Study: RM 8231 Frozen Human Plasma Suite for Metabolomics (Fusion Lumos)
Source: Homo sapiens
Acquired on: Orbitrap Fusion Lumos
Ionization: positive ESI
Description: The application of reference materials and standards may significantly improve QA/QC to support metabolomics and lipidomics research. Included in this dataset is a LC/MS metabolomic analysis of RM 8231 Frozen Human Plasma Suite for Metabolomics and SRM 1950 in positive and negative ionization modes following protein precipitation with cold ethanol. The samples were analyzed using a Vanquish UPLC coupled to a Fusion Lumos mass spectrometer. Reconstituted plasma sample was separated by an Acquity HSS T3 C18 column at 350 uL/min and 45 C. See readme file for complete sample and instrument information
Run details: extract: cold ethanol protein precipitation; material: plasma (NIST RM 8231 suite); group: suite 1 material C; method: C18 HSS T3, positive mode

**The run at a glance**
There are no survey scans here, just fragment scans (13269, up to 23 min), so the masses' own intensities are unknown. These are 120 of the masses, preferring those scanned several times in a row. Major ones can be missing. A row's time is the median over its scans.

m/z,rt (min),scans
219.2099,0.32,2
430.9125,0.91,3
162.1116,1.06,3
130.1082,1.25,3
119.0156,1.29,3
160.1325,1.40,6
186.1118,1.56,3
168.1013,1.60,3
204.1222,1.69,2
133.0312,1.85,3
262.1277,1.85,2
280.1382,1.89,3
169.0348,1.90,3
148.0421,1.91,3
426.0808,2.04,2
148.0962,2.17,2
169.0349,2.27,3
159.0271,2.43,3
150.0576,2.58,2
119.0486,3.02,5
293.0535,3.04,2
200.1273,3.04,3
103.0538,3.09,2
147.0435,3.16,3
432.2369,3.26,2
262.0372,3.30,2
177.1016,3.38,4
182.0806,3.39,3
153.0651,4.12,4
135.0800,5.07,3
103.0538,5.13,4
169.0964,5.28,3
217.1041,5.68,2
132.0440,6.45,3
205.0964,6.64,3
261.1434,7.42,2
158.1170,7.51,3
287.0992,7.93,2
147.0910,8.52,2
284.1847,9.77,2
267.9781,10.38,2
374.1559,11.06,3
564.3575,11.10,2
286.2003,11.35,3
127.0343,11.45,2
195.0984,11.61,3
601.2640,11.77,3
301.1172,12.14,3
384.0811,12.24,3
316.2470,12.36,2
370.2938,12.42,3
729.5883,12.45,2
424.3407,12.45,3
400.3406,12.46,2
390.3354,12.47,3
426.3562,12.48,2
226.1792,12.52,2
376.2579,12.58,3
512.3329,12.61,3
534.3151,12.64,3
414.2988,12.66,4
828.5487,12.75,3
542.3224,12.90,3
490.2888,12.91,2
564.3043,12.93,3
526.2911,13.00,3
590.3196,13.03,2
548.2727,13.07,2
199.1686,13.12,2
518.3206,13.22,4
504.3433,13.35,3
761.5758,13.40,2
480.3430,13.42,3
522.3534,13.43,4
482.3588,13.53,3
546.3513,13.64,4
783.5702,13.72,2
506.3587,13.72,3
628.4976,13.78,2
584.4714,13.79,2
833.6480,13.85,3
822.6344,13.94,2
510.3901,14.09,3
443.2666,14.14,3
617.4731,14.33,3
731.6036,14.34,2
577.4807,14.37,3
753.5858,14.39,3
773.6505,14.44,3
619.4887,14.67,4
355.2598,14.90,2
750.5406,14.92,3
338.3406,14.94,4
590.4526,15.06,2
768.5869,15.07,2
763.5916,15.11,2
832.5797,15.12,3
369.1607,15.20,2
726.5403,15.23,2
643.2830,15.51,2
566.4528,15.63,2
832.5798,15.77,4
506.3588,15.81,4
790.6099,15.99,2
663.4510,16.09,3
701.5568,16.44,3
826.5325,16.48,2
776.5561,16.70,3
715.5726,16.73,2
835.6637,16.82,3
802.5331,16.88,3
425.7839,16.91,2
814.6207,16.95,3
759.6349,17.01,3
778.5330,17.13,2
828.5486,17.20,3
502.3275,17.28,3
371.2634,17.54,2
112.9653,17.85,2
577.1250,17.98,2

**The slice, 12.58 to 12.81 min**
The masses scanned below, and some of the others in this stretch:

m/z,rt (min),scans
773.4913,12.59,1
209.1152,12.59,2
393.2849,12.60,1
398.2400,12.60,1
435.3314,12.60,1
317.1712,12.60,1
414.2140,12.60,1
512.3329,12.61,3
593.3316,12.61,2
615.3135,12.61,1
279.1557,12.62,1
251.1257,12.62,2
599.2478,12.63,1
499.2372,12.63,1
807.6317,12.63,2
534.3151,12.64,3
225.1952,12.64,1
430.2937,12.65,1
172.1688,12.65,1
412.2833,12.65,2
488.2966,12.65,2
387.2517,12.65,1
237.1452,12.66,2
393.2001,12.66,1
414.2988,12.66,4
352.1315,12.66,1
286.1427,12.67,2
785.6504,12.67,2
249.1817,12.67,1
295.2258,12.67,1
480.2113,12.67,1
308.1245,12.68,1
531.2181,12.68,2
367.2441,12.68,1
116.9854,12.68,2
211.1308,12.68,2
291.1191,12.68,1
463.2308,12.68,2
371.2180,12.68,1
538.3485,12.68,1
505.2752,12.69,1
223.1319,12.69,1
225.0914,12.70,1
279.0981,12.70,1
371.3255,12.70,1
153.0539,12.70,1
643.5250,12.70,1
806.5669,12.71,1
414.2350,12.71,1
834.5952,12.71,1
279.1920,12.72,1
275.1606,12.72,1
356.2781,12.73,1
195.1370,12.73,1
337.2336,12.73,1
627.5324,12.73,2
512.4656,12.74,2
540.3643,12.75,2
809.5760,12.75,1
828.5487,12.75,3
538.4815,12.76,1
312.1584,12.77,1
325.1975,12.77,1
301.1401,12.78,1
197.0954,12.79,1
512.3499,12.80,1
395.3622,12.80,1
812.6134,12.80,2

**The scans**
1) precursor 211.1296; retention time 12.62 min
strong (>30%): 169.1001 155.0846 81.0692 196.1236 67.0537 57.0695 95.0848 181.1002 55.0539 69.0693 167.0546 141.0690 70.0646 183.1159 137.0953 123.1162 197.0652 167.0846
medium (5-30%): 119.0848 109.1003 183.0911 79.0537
Fragments with one fitting formula: 137.0953 C9H13O+, 69.0693 C5H9+, 57.0695 C4H9+, 55.0539 C4H7+.

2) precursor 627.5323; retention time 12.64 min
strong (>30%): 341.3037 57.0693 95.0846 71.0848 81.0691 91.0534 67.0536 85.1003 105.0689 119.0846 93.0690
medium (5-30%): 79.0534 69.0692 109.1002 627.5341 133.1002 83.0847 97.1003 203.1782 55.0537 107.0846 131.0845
Best ion formula, uncertain: C41H71O4+. Estimated probability 0.51.
Peak assignments: 55.0537 C4H7+ | 57.0693 C4H9+ | 67.0536 C5H7+ | 69.0692 C5H9+ | 71.0848 C5H11+ | 79.0534 C6H7+ | 81.0691 C6H9+ | 83.0847 C6H11+ | 85.1003 C6H13+ | 91.0534 C7H7+ | 93.0690 C7H9+ | 95.0846 C7H11+ | 97.1003 C7H13+ | 105.0689 C8H9+ | 107.0846 C8H11+ | 109.1002 C8H13+ | 119.0846 C9H11+ | 131.0845 C10H11+ | 133.1002 C10H13+ | 203.1782 C15H23+ | 627.5341 C41H71O4+ (precursor)

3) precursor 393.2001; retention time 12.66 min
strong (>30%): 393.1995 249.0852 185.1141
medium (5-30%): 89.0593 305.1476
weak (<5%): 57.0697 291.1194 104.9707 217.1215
Tentatively bis[2-(2-butoxyethoxy)ethyl] hydrogen phosphite, CCCCOCCOCCOP(O)OCCOCCOCCCC (C16H35O7P, [M+Na]+). Estimated probability 0.64.
Peak assignments: 89.0593 C4H9O2+ | 185.1141 C8H18NaO3+ | 249.0852 C8H19NaO5P+ | 305.1476 C12H27NaO5P+ (C4H8O2 lost) | 393.1995 C16H35NaO7P+ (precursor)
Ranked candidates for C16H35O7P [M+Na]+: bis[2-(2-butoxyethoxy)ethyl] hydrogen phosphite, CCCCOCCOCCOP(O)OCCOCCOCCCC (0.64) | something else (0.36)

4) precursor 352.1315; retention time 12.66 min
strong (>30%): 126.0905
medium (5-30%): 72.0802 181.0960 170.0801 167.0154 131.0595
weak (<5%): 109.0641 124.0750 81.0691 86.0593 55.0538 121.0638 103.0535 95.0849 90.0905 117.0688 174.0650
The ion is C16H22N3O4S+. Estimated probability 0.99. Class: Benzene and substituted derivatives.
Peak assignments: 72.0802 C4H10N+ | 81.0691 C6H9+ | 86.0593 C4H8NO+ | 109.0641 C7H9O+ | 124.0750 C7H10NO+ | 126.0905 C7H12NO+ | 131.0595 C8H7N2+ | 167.0154 C8H7O2S+ | 170.0801 C8H12NO3+ | 181.0960 C9H13N2O2+

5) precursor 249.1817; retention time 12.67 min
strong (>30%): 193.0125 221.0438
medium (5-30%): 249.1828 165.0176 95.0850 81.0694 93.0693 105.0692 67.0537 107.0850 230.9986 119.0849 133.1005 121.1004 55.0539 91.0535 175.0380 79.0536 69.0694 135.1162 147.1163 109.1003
The ion is C14H26NaO2+. Another ion of the same compound would help confirm this. Much of the strong signal is not assigned to this ion.

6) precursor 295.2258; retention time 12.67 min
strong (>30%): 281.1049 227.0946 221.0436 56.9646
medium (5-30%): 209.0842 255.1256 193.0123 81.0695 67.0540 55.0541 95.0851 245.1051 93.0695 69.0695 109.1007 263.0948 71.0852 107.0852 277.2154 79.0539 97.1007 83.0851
The ion is C18H31O3+. Much of the strong signal is not assigned to this ion.

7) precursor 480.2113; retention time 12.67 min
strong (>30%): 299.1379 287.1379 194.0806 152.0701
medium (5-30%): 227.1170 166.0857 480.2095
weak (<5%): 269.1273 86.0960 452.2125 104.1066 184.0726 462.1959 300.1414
C26H30N3O6+; most likely C26H29N3O6 as [M+H]+. No structure assigned. Estimated probability 0.94. Class: Tetrapyrroles and derivatives.
Peak assignments: 152.0701 C8H10NO2+ | 166.0857 C9H12NO2+ | 194.0806 C10H12NO3+ | 227.1170 C14H15N2O+ | 287.1379 C16H19N2O3+ | 480.2095 C26H30N3O6+ (precursor)
Ranked candidates for C26H29N3O6 [M+H]+: C=CC1=C(C)C(=Cc2[nH]c(Cc3[nH]c(C=O)c(C)c3CCC(=O)O)c(CCC(=O)O)c2C)NC1=O (0.22) | C=CC1=C(C)C(=O)NC1=Cc1[nH]c(Cc2[nH]c(C=O)c(C)c2CCC(=O)O)c(CCC(=O)O)c1C (0.18) | something else (0.60)

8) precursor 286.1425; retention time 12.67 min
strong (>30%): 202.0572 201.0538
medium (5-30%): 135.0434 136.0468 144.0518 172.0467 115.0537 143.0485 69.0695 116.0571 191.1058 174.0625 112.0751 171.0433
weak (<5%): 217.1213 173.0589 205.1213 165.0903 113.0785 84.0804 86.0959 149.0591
The ion is C17H20NO3+. Much of the strong signal is not assigned to this ion.

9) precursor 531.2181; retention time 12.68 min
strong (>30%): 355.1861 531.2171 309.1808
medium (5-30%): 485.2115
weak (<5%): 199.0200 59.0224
C26H36NaO10+; most likely C26H36O10 as [M+Na]+. No structure assigned. Estimated probability 0.89.
Peak assignments: 199.0200 C6H8NaO6+ | 309.1808 C19H26NaO2+ | 355.1861 C20H28NaO4+ | 485.2115 C25H34NaO8+ (CH2O2 lost) | 531.2171 C26H36NaO10+ (precursor)

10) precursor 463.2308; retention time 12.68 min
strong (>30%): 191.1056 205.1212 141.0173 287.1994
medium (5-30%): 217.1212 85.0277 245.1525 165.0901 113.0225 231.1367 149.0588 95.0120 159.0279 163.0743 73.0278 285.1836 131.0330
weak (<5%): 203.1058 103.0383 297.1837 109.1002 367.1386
The ion is C25H35O8+. Estimated probability 0.98.
Peak assignments: 73.0278 C3H5O2+ | 85.0277 C4H5O2+ | 95.0120 C5H3O2+ | 103.0383 C4H7O3+ | 113.0225 C5H5O3+ | 131.0330 C5H7O4+ | 141.0173 C6H5O4+ | 149.0588 C9H9O2+ | 159.0279 C6H7O5+ | 163.0743 C10H11O2+ | 165.0901 C10H13O2+ | 191.1056 C12H15O2+ | 203.1058 C13H15O2+ | 205.1212 C13H17O2+ | 217.1212 C14H17O2+ | 231.1367 C15H19O2+ | 245.1525 C16H21O2+ | 285.1836 C19H25O2+ | 287.1994 C19H27O2+ | 297.1837 C20H25O2+

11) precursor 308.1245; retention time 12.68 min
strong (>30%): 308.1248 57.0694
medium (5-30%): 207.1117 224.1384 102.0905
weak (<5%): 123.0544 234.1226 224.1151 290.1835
Likely Piperine, O=C(C=CC=Cc1ccc2c(c1)OCO2)N1CCCCC1 (C17H19NO3, [M+Na]+). Estimated probability 0.80.
Peak assignments: 57.0694 C4H9+ | 102.0905 C5H12NO+ | 224.1384 C14H19NNa+ (C3O3 lost) | 308.1248 C17H19NNaO3+ (precursor)
Ranked candidates for C17H19NO3 [M+Na]+: Piperine, O=C(C=CC=Cc1ccc2c(c1)OCO2)N1CCCCC1 (0.80) | something else (0.20)

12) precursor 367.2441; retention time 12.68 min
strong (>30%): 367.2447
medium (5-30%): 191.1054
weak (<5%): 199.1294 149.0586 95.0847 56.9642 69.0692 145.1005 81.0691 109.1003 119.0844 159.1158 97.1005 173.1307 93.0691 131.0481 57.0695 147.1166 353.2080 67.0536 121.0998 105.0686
Best ion formula, uncertain: C19H36NaO5+. Estimated probability 0.66.
Peak assignments: 57.0695 C4H9+ | 67.0536 C5H7+ | 69.0692 C5H9+ | 81.0691 C6H9+ | 93.0691 C7H9+ | 95.0847 C7H11+ | 97.1005 C7H13+ | 105.0686 C8H9+ | 109.1003 C8H13+ | 119.0844 C9H11+ | 121.0998 C9H13+ | 131.0481 C9H7O+ | 145.1005 C11H13+ | 147.1166 C11H15+ | 149.0586 C9H9O2+ | 159.1158 C12H15+ | 173.1307 C13H17+ | 191.1054 C12H15O2+ | 199.1294 C9H20NaO3+ | 367.2447 C19H36NaO5+ (precursor)

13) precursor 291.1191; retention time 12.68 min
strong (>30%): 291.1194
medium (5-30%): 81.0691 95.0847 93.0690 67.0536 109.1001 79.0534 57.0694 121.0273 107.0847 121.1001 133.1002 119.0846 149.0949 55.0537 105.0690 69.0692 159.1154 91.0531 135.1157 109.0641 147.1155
C14H20NaO5+; most likely C14H20O5 as [M+Na]+. No structure assigned. Estimated probability 0.86.
Peak assignments: 55.0537 C4H7+ | 57.0694 C4H9+ | 67.0536 C5H7+ | 69.0692 C5H9+ | 79.0534 C6H7+ | 81.0691 C6H9+ | 91.0531 C7H7+ | 93.0690 C7H9+ | 95.0847 C7H11+ | 105.0690 C8H9+ | 107.0847 C8H11+ | 109.0641 C7H9O+ | 109.1001 C8H13+ | 119.0846 C9H11+ | 121.0273 C7H5O2+ | 121.1001 C9H13+ | 133.1002 C10H13+ | 135.1157 C10H15+ | 147.1155 C11H15+ | 149.0949 C10H13O+ | 159.1154 C12H15+ | 291.1194 C14H20NaO5+ (precursor)

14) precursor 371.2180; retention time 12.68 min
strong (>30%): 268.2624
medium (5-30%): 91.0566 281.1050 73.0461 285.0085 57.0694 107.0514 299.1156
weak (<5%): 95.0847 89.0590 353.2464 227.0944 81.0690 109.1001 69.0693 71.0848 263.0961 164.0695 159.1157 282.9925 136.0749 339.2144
Elutes with scan 3, and together they fit one molecule, C16H35O7P, as [M+Na]+ there and [M+H]+ here. That would make the ion C16H36O7P+.

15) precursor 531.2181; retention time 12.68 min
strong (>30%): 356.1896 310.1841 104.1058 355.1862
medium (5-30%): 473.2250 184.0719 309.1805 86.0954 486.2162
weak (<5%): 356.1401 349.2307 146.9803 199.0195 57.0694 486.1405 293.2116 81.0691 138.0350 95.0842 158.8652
Precursor loses C6H8O6 to 355.1862. Fragments with one fitting formula: 104.1058 C5H14NO+, 86.0954 C5H12N+.

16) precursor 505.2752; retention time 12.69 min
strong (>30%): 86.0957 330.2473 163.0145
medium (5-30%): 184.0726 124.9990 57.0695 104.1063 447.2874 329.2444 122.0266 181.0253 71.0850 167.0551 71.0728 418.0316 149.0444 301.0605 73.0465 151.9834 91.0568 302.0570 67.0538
Fragments with one fitting formula: 167.0551 C6H7N4O2+, 149.0444 C6H5N4O+, 104.1063 C5H14NO+, 86.0957 C5H12N+, 71.0850 C5H11+, 67.0538 C5H7+, 57.0695 C4H9+.

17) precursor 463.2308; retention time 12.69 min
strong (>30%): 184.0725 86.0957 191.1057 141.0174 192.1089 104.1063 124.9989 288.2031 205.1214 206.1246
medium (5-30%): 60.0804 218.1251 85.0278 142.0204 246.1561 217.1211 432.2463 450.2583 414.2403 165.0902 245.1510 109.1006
Fragments with one fitting formula: 165.0902 C10H13O2+, 141.0174 C6H5O4+, 109.1006 C8H13+, 104.1063 C5H14NO+, 86.0957 C5H12N+, 85.0278 C4H5O2+, 60.0804 C3H10N+.

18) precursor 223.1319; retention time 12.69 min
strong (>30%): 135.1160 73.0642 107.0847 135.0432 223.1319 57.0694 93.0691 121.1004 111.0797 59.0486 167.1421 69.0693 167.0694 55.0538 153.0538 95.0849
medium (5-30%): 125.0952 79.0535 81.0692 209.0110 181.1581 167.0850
The ion is C13H19O3+. Estimated probability 0.99.
Peak assignments: 55.0538 C4H7+ | 57.0694 C4H9+ | 59.0486 C3H7O+ | 69.0693 C5H9+ | 73.0642 C4H9O+ | 79.0535 C6H7+ | 81.0692 C6H9+ | 93.0691 C7H9+ | 95.0849 C7H11+ | 107.0847 C8H11+ | 111.0797 C7H11O+ | 121.1004 C9H13+ | 125.0952 C8H13O+ (C5H6O2 lost) | 135.0432 C8H7O2+ (C5H12O lost) | 135.1160 C10H15+ (C3H4O3 lost) | 153.0538 C8H9O3+ (C5H10 lost) | 167.0694 C9H11O3+ (C4H8 lost) | 167.1421 C11H19O+ (C2O2 lost) | 223.1319 C13H19O3+ (precursor)

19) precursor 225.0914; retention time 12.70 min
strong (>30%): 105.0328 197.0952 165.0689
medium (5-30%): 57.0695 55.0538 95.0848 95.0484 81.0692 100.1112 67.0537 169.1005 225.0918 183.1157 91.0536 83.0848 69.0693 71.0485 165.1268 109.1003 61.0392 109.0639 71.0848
Precursor loses CO to 197.0952, C2H4O2 to 165.0689. Fragments with one fitting formula: 169.1005 C13H13+, 165.0689 C13H9+, 100.1112 C6H14N+, 91.0536 C7H7+, 83.0848 C6H11+, 71.0848 C5H11+, 71.0485 C4H7O+, 69.0693 C5H9+, 67.0537 C5H7+, 57.0695 C4H9+, 55.0538 C4H7+.

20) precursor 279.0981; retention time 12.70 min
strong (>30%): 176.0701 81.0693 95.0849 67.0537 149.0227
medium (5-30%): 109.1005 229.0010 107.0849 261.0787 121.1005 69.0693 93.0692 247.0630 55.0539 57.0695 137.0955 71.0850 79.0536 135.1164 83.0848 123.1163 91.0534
Fragments with one fitting formula: 137.0955 C9H13O+, 123.1163 C9H15+, 121.1005 C9H13+, 109.1005 C8H13+, 107.0849 C8H11+, 95.0849 C7H11+, 93.0692 C7H9+, 91.0534 C7H7+, 83.0848 C6H11+, 81.0693 C6H9+, 79.0536 C6H7+, 71.0850 C5H11+, 69.0693 C5H9+, 67.0537 C5H7+, 57.0695 C4H9+, 55.0539 C4H7+.

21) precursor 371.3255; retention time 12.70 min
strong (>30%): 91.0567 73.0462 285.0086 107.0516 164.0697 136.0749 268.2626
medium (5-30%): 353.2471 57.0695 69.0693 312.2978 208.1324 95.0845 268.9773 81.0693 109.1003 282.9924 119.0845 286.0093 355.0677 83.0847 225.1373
Fragments with one fitting formula: 136.0749 C8H10NO+, 119.0845 C9H11+, 109.1003 C8H13+, 95.0845 C7H11+, 83.0847 C6H11+, 81.0693 C6H9+, 69.0693 C5H9+, 57.0695 C4H9+.

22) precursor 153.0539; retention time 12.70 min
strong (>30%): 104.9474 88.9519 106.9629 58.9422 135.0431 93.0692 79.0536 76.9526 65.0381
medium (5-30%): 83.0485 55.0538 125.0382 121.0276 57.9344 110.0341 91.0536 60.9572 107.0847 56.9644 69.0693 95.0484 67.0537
C8H9O3+; most likely C8H8O3 as [M+H]+. No structure assigned.

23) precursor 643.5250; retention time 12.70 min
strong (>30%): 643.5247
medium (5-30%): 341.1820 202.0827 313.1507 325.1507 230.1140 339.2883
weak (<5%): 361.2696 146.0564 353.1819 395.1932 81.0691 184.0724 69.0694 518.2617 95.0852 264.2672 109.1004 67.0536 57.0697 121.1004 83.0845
The ion is C39H72NaO5+. A better scan would help confirm this.

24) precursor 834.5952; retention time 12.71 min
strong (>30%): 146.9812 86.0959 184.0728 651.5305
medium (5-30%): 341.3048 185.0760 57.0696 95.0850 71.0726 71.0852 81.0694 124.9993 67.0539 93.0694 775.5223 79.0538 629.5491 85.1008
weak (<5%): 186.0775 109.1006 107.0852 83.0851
C46H86NNaO8P+; most likely C46H86NO8P as [M+Na]+. No structure assigned. Estimated probability 0.83. Class: Glycerophospholipids.
Peak assignments: 57.0696 C4H9+ | 67.0539 C5H7+ | 71.0852 C5H11+ | 79.0538 C6H7+ | 81.0694 C6H9+ | 85.1008 C6H13+ | 86.0959 C5H12N+ | 93.0694 C7H9+ | 95.0850 C7H11+ | 107.0852 C8H11+ | 109.1006 C8H13+ | 146.9812 C2H5NaO4P+ | 341.3048 C24H39N+• | 651.5305 C43H71O4+

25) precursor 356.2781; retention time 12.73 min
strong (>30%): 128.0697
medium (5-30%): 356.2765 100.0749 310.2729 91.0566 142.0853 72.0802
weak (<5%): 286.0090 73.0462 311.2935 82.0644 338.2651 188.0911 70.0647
[M+H]+ of C20H37NO4; probably 1-(3-dodecoxy-3-oxopropyl)pyrrolidine-2-carboxylic acid, CCCCCCCCCCCCOC(=O)CCN1CCCC1C(=O)O or a near isomer. Estimated probability 0.70. Class: Carboxylic acids and derivatives.
Peak assignments: 72.0802 C4H10N+ | 100.0749 C5H10NO+ | 128.0697 C6H10NO2+ | 142.0853 C7H12NO2+ | 356.2765 C20H38NO4+ (precursor)

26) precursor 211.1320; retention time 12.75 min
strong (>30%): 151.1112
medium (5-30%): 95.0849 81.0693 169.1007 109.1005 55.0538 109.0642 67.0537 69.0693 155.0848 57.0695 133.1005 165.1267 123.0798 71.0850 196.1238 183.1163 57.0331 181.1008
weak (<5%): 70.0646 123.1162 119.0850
The ion is C12H19O3+. Estimated probability 1.00.
Peak assignments: 55.0538 C4H7+ | 57.0331 C3H5O+ | 57.0695 C4H9+ | 67.0537 C5H7+ | 69.0693 C5H9+ | 71.0850 C5H11+ | 81.0693 C6H9+ | 95.0849 C7H11+ | 109.0642 C7H9O+ | 109.1005 C8H13+ | 119.0850 C9H11+ (C3H8O3 lost) | 123.0798 C8H11O+ (C4H8O2 lost) | 123.1162 C9H15+ (C3H4O3 lost) | 133.1005 C10H13+ (C2H6O3 lost) | 151.1112 C10H15O+ (C2H4O2 lost) | 165.1267 C11H17O+ (CH2O2 lost)

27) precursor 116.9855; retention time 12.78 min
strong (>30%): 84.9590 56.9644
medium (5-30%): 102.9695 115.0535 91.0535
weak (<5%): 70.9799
Likely inorganic or metal-containing ion. Estimated probability 0.80.

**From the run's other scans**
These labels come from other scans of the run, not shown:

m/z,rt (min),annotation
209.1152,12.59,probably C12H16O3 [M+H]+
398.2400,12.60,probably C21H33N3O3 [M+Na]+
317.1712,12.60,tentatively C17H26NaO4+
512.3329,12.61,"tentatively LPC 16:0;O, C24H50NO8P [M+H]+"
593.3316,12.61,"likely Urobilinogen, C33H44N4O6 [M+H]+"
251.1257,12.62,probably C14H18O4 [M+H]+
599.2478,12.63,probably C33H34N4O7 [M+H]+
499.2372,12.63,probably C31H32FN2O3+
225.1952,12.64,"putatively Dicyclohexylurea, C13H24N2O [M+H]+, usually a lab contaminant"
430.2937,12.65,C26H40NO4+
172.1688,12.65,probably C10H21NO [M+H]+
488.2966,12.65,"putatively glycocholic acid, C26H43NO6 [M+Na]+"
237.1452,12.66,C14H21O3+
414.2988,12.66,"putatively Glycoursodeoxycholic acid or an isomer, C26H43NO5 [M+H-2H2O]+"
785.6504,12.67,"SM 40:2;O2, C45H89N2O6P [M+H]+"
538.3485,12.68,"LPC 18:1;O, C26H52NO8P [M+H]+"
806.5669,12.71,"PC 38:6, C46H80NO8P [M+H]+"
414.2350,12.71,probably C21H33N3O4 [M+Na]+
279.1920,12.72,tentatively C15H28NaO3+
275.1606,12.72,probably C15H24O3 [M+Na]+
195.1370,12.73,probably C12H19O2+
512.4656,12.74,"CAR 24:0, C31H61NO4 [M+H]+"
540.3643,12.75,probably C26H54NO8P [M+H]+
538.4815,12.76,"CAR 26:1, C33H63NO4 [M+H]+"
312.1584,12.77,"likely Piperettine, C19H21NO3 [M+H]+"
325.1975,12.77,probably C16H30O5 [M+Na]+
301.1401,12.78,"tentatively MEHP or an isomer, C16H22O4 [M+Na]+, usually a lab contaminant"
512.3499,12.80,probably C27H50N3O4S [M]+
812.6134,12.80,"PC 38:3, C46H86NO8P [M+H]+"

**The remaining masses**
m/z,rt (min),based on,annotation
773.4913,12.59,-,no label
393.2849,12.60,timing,probably [M+NH4]+ of the molecule that gives 398.2400 (C21H33N3O3)
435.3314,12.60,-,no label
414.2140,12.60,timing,probably [M+K]+ of the molecule that gives 398.2400 (C21H33N3O3)
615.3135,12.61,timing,probably [M+Na]+ of the molecule that gives 593.3316 (likely Urobilinogen)
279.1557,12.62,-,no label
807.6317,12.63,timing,probably [M+Na]+ of the molecule that gives 785.6504 (SM 40:2;O2)
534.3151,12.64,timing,probably [M+Na]+ of the molecule that gives 512.3329 (tentatively LPC 16:0;O)
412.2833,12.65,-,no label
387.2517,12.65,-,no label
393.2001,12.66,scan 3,"tentatively bis[2-(2-butoxyethoxy)ethyl] hydrogen phosphite, C16H35O7P [M+Na]+"
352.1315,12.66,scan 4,C16H22N3O4S+
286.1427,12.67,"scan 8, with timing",probably [M+H]+ of the molecule that gives 308.1245 (likely Piperine)
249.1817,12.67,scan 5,probably C14H26NaO2+ (the spectrum may be mixed)
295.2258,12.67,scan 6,probably C18H31O3+ (the spectrum may be mixed)
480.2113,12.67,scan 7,probably C26H29N3O6 [M+H]+
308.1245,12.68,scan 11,"likely Piperine, C17H19NO3 [M+Na]+"
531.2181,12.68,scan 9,probably C26H36O10 [M+Na]+
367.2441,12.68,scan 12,tentatively C19H36NaO5+
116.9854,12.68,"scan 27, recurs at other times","probably an inorganic or metal-containing ion (perhaps background, or a peak's tail)"
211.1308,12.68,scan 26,C12H19O3+
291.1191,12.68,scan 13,probably C14H20O5 [M+Na]+
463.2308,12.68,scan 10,C25H35O8+
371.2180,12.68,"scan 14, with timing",probably [M+H]+ of the molecule that gives 393.2001 (C16H35O7P)
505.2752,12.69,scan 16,no label
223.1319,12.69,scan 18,C13H19O3+
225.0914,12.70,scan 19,no label
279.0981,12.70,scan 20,no label
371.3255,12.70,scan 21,no label
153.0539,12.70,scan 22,probably C8H8O3 [M+H]+
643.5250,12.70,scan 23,probably C39H72NaO5+
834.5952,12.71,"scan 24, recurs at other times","probably C46H86NO8P [M+Na]+ (perhaps background, or a peak's tail)"
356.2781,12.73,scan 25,"likely 1-(3-dodecoxy-3-oxopropyl)pyrrolidine-2-carboxylic acid or an isomer, C20H37NO4 [M+H]+, usually a lab contaminant"
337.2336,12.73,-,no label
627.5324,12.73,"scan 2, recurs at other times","tentatively C41H71O4+ (perhaps background, or a peak's tail)"
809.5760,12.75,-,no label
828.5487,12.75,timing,probably [M+Na]+ of the molecule that gives 806.5669 (PC 38:6)
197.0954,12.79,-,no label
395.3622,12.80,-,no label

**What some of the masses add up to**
- At 12.60 min, 3 masses probably come from one molecule, C21H33N3O3: 398.2400 [M+Na]+, 393.2849 [M+NH4]+ and 414.2140 [M+K]+.
- At 12.61 min, 2 masses probably come from one molecule, tentatively LPC 16:0;O (C24H50NO8P): 512.3329 [M+H]+ and 534.3151 [M+Na]+.
- At 12.61 min, 2 masses probably come from one molecule, likely Urobilinogen (C33H44N4O6): 593.3316 [M+H]+ and 615.3135 [M+Na]+.
- At 12.66 min, 2 masses probably come from one molecule, tentatively bis[2-(2-butoxyethoxy)ethyl] hydrogen phosphite (C16H35O7P): 393.2001 [M+Na]+ and 371.2180 [M+H]+.
- At 12.67 min, 2 masses probably come from one molecule, SM 40:2;O2 (C45H89N2O6P): 785.6504 [M+H]+ and 807.6317 [M+Na]+.
- At 12.68 min, 2 masses probably come from one molecule, likely Piperine (C17H19NO3): 308.1245 [M+Na]+ and 286.1427 [M+H]+.
- At 12.71 min, 2 masses probably come from one molecule, PC 38:6 (C46H80NO8P): 806.5669 [M+H]+ and 828.5487 [M+Na]+.